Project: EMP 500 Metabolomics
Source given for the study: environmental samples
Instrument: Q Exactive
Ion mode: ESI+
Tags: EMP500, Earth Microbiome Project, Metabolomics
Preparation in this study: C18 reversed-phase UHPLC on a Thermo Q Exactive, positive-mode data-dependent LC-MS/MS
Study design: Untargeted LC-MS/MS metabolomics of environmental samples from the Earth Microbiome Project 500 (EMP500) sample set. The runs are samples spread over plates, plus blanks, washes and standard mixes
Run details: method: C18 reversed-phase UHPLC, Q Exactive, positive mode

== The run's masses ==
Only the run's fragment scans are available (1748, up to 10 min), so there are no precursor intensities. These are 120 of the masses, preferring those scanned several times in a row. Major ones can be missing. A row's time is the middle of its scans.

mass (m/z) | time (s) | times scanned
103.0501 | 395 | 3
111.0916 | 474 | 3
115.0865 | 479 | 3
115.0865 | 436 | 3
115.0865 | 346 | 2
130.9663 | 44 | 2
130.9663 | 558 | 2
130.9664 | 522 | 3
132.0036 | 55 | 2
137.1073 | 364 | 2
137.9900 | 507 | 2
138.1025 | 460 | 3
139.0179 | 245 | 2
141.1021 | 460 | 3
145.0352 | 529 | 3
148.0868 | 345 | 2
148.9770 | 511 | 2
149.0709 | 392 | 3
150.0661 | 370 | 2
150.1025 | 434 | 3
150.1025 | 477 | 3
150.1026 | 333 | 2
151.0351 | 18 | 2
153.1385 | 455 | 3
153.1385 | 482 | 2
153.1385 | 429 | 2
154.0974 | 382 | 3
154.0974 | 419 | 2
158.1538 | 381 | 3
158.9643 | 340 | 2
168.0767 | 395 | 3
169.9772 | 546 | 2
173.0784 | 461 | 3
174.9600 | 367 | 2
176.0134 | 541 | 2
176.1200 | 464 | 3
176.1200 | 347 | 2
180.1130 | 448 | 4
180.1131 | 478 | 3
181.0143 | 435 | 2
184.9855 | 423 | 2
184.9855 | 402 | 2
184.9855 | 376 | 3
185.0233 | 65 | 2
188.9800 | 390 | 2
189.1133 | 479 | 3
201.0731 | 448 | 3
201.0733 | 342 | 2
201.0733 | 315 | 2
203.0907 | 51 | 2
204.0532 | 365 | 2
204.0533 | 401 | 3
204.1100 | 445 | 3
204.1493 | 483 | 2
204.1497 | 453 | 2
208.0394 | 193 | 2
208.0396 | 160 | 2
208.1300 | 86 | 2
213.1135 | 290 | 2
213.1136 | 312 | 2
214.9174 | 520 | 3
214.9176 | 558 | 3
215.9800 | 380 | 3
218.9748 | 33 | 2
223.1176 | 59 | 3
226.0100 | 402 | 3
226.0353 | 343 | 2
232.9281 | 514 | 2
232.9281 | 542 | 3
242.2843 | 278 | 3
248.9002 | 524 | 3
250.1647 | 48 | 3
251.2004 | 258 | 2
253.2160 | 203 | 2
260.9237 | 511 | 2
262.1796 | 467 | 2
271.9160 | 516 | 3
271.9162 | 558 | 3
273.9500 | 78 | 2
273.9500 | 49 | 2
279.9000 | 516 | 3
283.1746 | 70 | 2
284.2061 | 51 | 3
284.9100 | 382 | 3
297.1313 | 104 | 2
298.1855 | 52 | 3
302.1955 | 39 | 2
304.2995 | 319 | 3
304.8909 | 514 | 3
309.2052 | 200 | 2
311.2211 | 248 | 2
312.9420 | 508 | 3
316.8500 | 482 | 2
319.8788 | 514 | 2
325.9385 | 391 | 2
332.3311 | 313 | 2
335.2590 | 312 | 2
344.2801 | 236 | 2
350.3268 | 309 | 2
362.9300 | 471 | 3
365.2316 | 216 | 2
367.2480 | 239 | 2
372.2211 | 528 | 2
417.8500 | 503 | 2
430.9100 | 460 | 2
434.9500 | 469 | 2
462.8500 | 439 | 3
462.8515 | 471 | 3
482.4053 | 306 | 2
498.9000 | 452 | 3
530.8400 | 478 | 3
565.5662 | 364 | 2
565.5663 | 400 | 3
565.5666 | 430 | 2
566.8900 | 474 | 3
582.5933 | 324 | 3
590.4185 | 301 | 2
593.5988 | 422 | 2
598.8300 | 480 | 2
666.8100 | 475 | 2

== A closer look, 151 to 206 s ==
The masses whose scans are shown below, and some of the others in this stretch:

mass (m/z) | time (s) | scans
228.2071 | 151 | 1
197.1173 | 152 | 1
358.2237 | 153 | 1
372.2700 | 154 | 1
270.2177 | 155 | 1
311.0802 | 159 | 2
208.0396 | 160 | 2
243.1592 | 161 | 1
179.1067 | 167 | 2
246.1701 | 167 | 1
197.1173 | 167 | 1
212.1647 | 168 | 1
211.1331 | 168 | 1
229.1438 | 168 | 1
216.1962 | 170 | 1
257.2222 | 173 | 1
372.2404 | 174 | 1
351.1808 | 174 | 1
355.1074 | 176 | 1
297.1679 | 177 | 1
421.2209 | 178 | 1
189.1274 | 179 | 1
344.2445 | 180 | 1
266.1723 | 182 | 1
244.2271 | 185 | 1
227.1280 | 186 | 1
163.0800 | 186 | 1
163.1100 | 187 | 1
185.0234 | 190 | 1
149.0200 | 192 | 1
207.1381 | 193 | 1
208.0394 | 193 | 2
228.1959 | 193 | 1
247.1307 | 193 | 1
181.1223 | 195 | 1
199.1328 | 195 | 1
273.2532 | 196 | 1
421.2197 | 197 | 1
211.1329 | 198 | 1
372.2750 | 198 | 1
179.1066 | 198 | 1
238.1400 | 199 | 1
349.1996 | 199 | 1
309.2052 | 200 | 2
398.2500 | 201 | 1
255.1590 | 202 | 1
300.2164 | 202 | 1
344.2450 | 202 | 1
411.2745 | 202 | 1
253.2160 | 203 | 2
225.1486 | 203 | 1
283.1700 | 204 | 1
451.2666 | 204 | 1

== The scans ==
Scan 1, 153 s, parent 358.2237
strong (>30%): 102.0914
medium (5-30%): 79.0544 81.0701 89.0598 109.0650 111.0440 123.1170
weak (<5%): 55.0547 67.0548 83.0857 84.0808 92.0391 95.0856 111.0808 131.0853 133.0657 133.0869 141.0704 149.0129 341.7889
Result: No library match. Tentative formulas, best first: C18H32NO6+, score 0.47. Low-mass fragments fit 123.1170 C9H15+, 89.0598 C4H9O2+, 81.0701 C6H9+, 79.0544 C6H7+.

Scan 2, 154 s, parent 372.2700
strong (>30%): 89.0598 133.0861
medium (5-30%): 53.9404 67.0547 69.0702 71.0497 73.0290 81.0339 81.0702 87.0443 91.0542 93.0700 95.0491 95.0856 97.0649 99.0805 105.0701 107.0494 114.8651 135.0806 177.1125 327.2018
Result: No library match. Formula: undetermined. Low-mass fragments fit 105.0701 C8H9+, 95.0856 C7H11+, 93.0700 C7H9+, 91.0542 C7H7+, 89.0598 C4H9O2+, 87.0443 C4H7O2+, 81.0702 C6H9+, 81.0339 C5H5O+, 73.0290 C3H5O2+, 71.0497 C4H7O+, 69.0702 C5H9+, 67.0547 C5H7+. Possible markers: 89.0598 (polyethylene glycol unit).

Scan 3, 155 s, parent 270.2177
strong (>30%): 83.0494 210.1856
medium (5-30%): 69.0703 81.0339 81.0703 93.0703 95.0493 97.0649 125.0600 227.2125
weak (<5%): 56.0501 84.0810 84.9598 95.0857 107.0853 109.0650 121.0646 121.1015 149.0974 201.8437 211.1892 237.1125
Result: Likely formula C14H27N3O2 ([M+H]+, ion C14H28N3O2+). This scan alone may not settle the call. Confidence 0.84.
Peak formulas, by exact mass: 227.2125 C13H27N2O+ loss of HNCO; 210.1856 C13H24NO+ loss of CH4N2O; 125.0600 C7H9O2+; 121.0646 C8H9O+; 97.0649 C6H9O+; 95.0857 C7H11+; 95.0493 C6H7O+; 93.0703 C7H9+; 83.0494 C5H7O+; 81.0703 C6H9+; 81.0339 C5H5O+; 69.0703 C5H9+

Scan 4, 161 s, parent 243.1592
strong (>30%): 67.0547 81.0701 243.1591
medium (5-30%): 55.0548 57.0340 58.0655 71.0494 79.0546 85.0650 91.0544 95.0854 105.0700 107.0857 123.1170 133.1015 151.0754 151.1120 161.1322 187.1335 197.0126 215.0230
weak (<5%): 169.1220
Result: Ion formula C13H23O4+; adduct and structure open. Confidence 1.00.
Candidates for C13H22O4 [M+H]+, with the chance of each: 0.08 O=C(CCCCCCCC1CO1)OCC1CO1 (in silico); 0.92 other
Peak formulas, by exact mass: 243.1591 C13H23O4+ (precursor); 187.1335 C10H19O3+ loss of C3H4O; 169.1220 C10H17O2+ loss of C3H6O2; 161.1322 C12H17+; 151.1120 C10H15O+ loss of C3H8O3; 133.1015 C10H13+; 123.1170 C9H15+; 107.0857 C8H11+; 105.0700 C8H9+; 95.0854 C7H11+; 91.0544 C7H7+; 85.0650 C5H9O+; 81.0701 C6H9+; 79.0546 C6H7+; 71.0494 C4H7O+; 67.0547 C5H7+; 57.0340 C3H5O+; 55.0548 C4H7+

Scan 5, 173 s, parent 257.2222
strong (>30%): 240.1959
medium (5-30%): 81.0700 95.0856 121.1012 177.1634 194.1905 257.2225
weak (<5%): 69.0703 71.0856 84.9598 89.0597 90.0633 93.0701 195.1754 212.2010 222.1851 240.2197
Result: Likely formula C14H28N2O2 ([M+H]+, ion C14H29N2O2+). Confidence 0.78. Class: Fatty Acyls.
Candidates, with the chance of each: 0.44 tetradecanediamide, NC(=O)CCCCCCCCCCCCC(N)=O as [M+H]+; 0.07 13-cyanotridecanoic acid, N#CCCCCCCCCCCCCC(=O)O as [M+NH4]+; 0.49 other
Peak formulas, by exact mass: 257.2225 C14H29N2O2+ (precursor); 240.1959 C14H26NO2+ loss of NH3; 194.1905 C13H24N+ loss of CH5NO2; 177.1634 C13H21+; 121.1012 C9H13+; 95.0856 C7H11+; 81.0700 C6H9+

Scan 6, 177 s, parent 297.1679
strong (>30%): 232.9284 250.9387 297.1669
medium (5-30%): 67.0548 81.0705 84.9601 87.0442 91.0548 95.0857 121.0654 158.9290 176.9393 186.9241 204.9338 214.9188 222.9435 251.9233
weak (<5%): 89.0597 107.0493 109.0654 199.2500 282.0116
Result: Likely inorganic or metal-containing ion. Confidence 0.80.

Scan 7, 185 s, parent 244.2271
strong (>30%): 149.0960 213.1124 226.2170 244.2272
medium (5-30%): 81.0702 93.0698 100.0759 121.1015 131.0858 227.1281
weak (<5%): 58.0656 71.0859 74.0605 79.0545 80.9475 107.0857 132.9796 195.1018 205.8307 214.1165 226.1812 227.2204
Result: Likely formula C14H29NO2 ([M+H]+, ion C14H30NO2+). Much of the strong signal is not assigned to this ion.

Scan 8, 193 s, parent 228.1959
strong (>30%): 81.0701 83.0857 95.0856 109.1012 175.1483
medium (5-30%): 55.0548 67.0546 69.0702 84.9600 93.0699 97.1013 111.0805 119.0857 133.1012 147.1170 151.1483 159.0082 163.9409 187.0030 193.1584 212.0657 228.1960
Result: Ion formula C13H26NO2+; adduct and structure open. Confidence 1.00.
Peak formulas, by exact mass: 228.1960 C13H26NO2+ (precursor); 193.1584 C13H21O+ loss of H2O + NH3; 175.1483 C13H19+ loss of 2 H2O + NH3; 151.1483 C11H19+ loss of C2H7NO2; 147.1170 C11H15+; 133.1012 C10H13+; 119.0857 C9H11+; 111.0805 C7H11O+; 109.1012 C8H13+; 97.1013 C7H13+; 95.0856 C7H11+; 93.0699 C7H9+; 83.0857 C6H11+; 81.0701 C6H9+; 69.0702 C5H9+; 67.0546 C5H7+; 55.0548 C4H7+

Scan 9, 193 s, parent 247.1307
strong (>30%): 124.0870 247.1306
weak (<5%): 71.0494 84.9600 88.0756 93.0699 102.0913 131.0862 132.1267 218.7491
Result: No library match. Formula: undetermined.

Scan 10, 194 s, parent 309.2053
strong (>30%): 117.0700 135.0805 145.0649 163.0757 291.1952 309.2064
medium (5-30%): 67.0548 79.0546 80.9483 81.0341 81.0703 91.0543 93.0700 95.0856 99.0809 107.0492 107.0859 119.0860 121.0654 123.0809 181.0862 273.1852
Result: Ion formula C18H29O4+; adduct and structure open. Confidence 1.00.
Peak formulas, by exact mass: 309.2064 C18H29O4+ (precursor); 291.1952 C18H27O3+ loss of H2O; 273.1852 C18H25O2+ loss of 2 H2O; 181.0862 C10H13O3+; 163.0757 C10H11O2+; 145.0649 C10H9O+; 135.0805 C9H11O+; 123.0809 C8H11O+; 121.0654 C8H9O+; 119.0860 C9H11+; 117.0700 C9H9+; 107.0859 C8H11+; 107.0492 C7H7O+; 99.0809 C6H11O+; 95.0856 C7H11+; 93.0700 C7H9+; 91.0543 C7H7+; 81.0703 C6H9+; 81.0341 C5H5O+; 79.0546 C6H7+; 67.0548 C5H7+

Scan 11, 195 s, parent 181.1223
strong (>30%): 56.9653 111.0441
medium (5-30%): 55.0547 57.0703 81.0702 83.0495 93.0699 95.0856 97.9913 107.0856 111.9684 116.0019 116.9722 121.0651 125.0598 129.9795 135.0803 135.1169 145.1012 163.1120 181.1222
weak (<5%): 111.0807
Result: Ion formula C11H17O2+; adduct and structure open. Confidence 1.00.
Peak formulas, by exact mass: 181.1222 C11H17O2+ (precursor); 163.1120 C11H15O+ loss of H2O; 145.1012 C11H13+ loss of 2 H2O; 135.1169 C10H15+ loss of CH2O2; 135.0803 C9H11O+ loss of C2H6O; 125.0598 C7H9O2+ loss of C4H8; 121.0651 C8H9O+ loss of C3H8O; 111.0807 C7H11O+ loss of C4H6O; 111.0441 C6H7O2+ loss of C5H10; 107.0856 C8H11+ loss of C3H6O2; 95.0856 C7H11+ loss of C4H6O2; 93.0699 C7H9+ loss of C4H8O2; 83.0495 C5H7O+ loss of C6H10O; 81.0702 C6H9+; 57.0703 C4H9+; 55.0547 C4H7+

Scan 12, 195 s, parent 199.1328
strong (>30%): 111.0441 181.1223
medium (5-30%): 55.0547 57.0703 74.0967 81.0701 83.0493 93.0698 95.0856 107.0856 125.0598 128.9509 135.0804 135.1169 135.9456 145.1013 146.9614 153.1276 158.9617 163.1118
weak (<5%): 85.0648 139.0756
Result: Ion formula C11H19O3+; adduct and structure open. Confidence 1.00.
Peak formulas, by exact mass: 181.1223 C11H17O2+ loss of H2O; 163.1118 C11H15O+ loss of 2 H2O; 153.1276 C10H17O+ loss of CH2O2; 145.1013 C11H13+ loss of 3 H2O; 139.0756 C8H11O2+ loss of C3H8O; 135.1169 C10H15+ loss of CH2O2 + H2O; 135.0804 C9H11O+; 125.0598 C7H9O2+ loss of C4H10O; 111.0441 C6H7O2+ loss of C5H12O; 107.0856 C8H11+ loss of C3H8O3; 95.0856 C7H11+; 93.0698 C7H9+; 85.0648 C5H9O+; 83.0493 C5H7O+; 81.0701 C6H9+; 57.0703 C4H9+; 55.0547 C4H7+

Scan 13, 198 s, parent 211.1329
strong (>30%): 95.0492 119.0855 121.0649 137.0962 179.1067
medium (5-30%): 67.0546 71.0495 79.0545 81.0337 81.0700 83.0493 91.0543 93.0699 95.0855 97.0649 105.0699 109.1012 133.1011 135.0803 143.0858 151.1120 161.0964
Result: Likely formula C12H18O3 ([M+H]+, ion C12H19O3+). Confidence 0.86.
Peak formulas, by exact mass: 179.1067 C11H15O2+ loss of CH4O; 161.0964 C11H13O+; 151.1120 C10H15O+ loss of C2H4O2; 143.0858 C11H11+; 137.0962 C9H13O+ loss of C3H6O2; 135.0803 C9H11O+ loss of C3H8O2; 133.1011 C10H13+ loss of C2H6O3; 121.0649 C8H9O+ loss of C4H10O2; 119.0855 C9H11+ loss of C3H8O3; 109.1012 C8H13+; 105.0699 C8H9+; 97.0649 C6H9O+; 95.0855 C7H11+; 95.0492 C6H7O+; 93.0699 C7H9+; 91.0543 C7H7+; 83.0493 C5H7O+; 81.0700 C6H9+; 81.0337 C5H5O+; 79.0545 C6H7+; 71.0495 C4H7O+; 67.0546 C5H7+

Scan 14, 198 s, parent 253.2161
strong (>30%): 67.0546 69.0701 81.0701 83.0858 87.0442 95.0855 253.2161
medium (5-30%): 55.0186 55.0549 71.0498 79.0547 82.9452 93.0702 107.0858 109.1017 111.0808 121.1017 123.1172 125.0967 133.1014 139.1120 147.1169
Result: Ion formula C16H29O2+; adduct and structure open. Confidence 1.00.
Peak formulas, by exact mass: 253.2161 C16H29O2+ (precursor); 139.1120 C9H15O+; 133.1014 C10H13+; 125.0967 C8H13O+; 123.1172 C9H15+; 121.1017 C9H13+; 111.0808 C7H11O+; 109.1017 C8H13+; 107.0858 C8H11+; 95.0855 C7H11+; 93.0702 C7H9+; 87.0442 C4H7O2+; 83.0858 C6H11+; 81.0701 C6H9+; 79.0547 C6H7+; 71.0498 C4H7O+; 69.0701 C5H9+; 67.0546 C5H7+; 55.0549 C4H7+; 55.0186 C3H3O+

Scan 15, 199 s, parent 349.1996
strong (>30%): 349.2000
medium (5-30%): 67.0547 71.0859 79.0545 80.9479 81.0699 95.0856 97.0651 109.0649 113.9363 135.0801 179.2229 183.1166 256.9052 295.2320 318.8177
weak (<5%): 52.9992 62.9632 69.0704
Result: Best ion formula, uncertain: C20H29O5+. This scan alone may not settle the call. Confidence 0.84.
Peak formulas, by exact mass: 349.2000 C20H29O5+ (precursor); 183.1166 C14H15+; 135.0801 C9H11O+; 109.0649 C7H9O+; 97.0651 C6H9O+; 95.0856 C7H11+; 81.0699 C6H9+; 79.0545 C6H7+; 71.0859 C5H11+; 69.0704 C5H9+; 67.0547 C5H7+

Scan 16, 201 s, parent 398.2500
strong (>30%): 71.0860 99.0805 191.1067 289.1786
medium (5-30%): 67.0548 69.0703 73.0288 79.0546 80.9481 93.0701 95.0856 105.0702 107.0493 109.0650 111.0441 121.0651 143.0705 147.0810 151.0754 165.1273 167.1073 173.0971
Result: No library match. Formula: undetermined. Low-mass fragments fit 105.0702 C8H9+, 95.0856 C7H11+, 93.0701 C7H9+, 79.0546 C6H7+, 73.0288 C3H5O2+, 71.0860 C5H11+, 69.0703 C5H9+, 67.0548 C5H7+.

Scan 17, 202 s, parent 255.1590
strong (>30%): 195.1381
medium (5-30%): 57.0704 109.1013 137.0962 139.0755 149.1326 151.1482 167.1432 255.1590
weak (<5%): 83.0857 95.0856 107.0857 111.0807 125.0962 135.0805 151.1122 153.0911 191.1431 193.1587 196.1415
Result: Likely formula C14H22O4 ([M+H]+, ion C14H23O4+). Confidence 0.91.
Peak formulas, by exact mass: 255.1590 C14H23O4+ (precursor); 195.1381 C12H19O2+ loss of C2H4O2; 167.1432 C11H19O+ loss of C3H4O3; 151.1482 C11H19+; 149.1326 C11H17+; 139.0755 C8H11O2+; 137.0962 C9H13O+; 125.0962 C8H13O+; 109.1013 C8H13+; 95.0856 C7H11+; 57.0704 C4H9+

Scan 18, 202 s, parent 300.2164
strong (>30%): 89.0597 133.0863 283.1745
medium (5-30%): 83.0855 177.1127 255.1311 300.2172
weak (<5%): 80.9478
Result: Likely formula C16H26O4 ([M+NH4]+, ion C16H30NO4+). This scan alone may not settle the call. Confidence 0.70.
Peak formulas, by exact mass: 300.2172 C16H30NO4+ (precursor); 83.0855 C6H11+

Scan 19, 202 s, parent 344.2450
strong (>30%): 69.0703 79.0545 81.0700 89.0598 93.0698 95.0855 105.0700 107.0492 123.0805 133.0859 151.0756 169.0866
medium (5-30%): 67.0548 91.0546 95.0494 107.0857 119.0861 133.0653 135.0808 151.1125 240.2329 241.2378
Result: Best ion formula, uncertain: C18H34NO5+. This scan alone may not settle the call. Confidence 0.70.
Peak formulas, by exact mass: 240.2329 C15H30NO+; 169.0866 C9H13O3+; 151.1125 C10H15O+; 151.0756 C9H11O2+; 135.0808 C9H11O+; 133.0653 C9H9O+; 123.0805 C8H11O+; 119.0861 C9H11+; 107.0857 C8H11+; 107.0492 C7H7O+; 105.0700 C8H9+; 95.0855 C7H11+; 95.0494 C6H7O+; 93.0698 C7H9+; 91.0546 C7H7+; 81.0700 C6H9+; 79.0545 C6H7+; 69.0703 C5H9+; 67.0548 C5H7+

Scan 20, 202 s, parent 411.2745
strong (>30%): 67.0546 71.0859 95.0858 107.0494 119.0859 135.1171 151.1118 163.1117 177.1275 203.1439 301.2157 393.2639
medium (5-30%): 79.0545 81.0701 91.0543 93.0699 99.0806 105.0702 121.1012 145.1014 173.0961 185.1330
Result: Ion formula C23H39O6+; adduct and structure open. Confidence 0.98.
Peak formulas, by exact mass: 393.2639 C23H37O5+ loss of H2O; 301.2157 C20H29O2+; 203.1439 C14H19O+; 185.1330 C14H17+; 177.1275 C12H17O+; 173.0961 C12H13O+; 163.1117 C11H15O+; 151.1118 C10H15O+; 145.1014 C11H13+; 135.1171 C10H15+; 121.1012 C9H13+; 119.0859 C9H11+; 107.0494 C7H7O+; 105.0702 C8H9+; 99.0806 C6H11O+; 95.0858 C7H11+; 93.0699 C7H9+; 91.0543 C7H7+; 81.0701 C6H9+; 79.0545 C6H7+; 71.0859 C5H11+; 67.0546 C5H7+

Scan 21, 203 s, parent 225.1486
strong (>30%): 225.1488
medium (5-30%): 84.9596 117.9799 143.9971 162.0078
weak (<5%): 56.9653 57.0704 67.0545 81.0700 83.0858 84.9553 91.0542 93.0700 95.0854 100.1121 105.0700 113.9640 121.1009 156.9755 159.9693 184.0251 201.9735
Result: Ion formula C13H21O3+; adduct and structure open. This scan alone may not settle the call.

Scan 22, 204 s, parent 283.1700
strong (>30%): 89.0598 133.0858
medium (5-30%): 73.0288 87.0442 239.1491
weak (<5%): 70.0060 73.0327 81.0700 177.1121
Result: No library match. Formula: undetermined. Low-mass fragments fit 89.0598 C4H9O2+, 87.0442 C4H7O2+, 73.0288 C3H5O2+. Possible markers: 89.0598 (polyethylene glycol unit).

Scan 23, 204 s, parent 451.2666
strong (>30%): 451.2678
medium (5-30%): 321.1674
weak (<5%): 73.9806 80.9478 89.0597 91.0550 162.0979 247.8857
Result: Best ion formula, uncertain: C23H40NaO7+. Confidence 0.77.
Candidates for C23H40O7 [M+Na]+, with the chance of each: 0.20 CCC(OC)C(C)C1OC1C(O)CC=CC=C(C)C1OC(OC)C(OC)CC1OC; 0.80 other
Peak formulas, by exact mass: 451.2678 C23H40NaO7+ (precursor); 321.1674 C16H26NaO5+; 91.0550 C7H7+; 89.0597 C4H9O2+

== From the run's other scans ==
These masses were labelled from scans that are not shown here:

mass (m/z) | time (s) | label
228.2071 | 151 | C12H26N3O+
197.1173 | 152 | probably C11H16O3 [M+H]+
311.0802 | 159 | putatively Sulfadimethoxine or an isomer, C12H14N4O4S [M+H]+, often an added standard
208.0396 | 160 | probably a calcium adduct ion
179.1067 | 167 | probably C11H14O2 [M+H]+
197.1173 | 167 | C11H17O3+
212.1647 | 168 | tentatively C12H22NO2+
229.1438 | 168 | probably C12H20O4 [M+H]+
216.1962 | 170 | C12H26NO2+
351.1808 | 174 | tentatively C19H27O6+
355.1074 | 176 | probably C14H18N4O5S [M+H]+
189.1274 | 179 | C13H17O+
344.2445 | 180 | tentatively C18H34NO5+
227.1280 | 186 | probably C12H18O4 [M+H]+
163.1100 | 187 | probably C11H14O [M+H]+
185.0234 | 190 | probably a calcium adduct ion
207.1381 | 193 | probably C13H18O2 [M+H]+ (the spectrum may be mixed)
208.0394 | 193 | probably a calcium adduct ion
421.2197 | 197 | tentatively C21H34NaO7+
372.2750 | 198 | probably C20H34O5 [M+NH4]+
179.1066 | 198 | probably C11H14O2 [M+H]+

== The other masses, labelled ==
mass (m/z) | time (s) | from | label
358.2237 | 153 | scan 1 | unlabelled
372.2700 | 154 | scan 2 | unlabelled
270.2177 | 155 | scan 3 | probably C14H27N3O2 [M+H]+
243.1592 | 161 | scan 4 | C13H23O4+
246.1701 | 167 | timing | probably [M+NH4]+ of the molecule that gives 229.1438 (C12H20O4)
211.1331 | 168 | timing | probably [M+H-H2O]+ of the molecule that gives 229.1438 (C12H20O4)
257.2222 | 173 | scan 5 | probably C14H28N2O2 [M+H]+
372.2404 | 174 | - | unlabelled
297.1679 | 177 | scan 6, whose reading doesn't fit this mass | unlabelled
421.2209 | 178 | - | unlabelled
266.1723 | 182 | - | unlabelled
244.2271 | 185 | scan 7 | probably C14H29NO2 [M+H]+ (the spectrum may be mixed)
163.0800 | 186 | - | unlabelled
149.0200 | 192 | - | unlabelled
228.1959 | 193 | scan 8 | C13H26NO2+
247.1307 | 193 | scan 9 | unlabelled
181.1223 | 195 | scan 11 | C11H17O2+
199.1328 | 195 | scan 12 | C11H19O3+
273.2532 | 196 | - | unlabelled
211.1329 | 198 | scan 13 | probably C12H18O3 [M+H]+
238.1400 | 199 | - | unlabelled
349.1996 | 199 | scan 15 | tentatively C20H29O5+
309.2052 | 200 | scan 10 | C18H29O4+
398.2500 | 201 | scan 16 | unlabelled
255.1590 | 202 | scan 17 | probably C14H22O4 [M+H]+
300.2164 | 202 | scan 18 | probably C16H26O4 [M+NH4]+
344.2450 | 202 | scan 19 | tentatively C18H34NO5+
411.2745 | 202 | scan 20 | C23H39O6+
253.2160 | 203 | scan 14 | C16H29O2+
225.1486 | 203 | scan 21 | probably C13H21O3+
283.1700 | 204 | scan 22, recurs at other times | unlabelled (perhaps background, or a peak's tail)
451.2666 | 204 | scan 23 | tentatively C23H40NaO7+

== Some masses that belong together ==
- At 168 s, 3 masses probably come from one molecule, C12H20O4: 229.1438 [M+H]+, 246.1701 [M+NH4]+ and 211.1331 [M+H-H2O]+.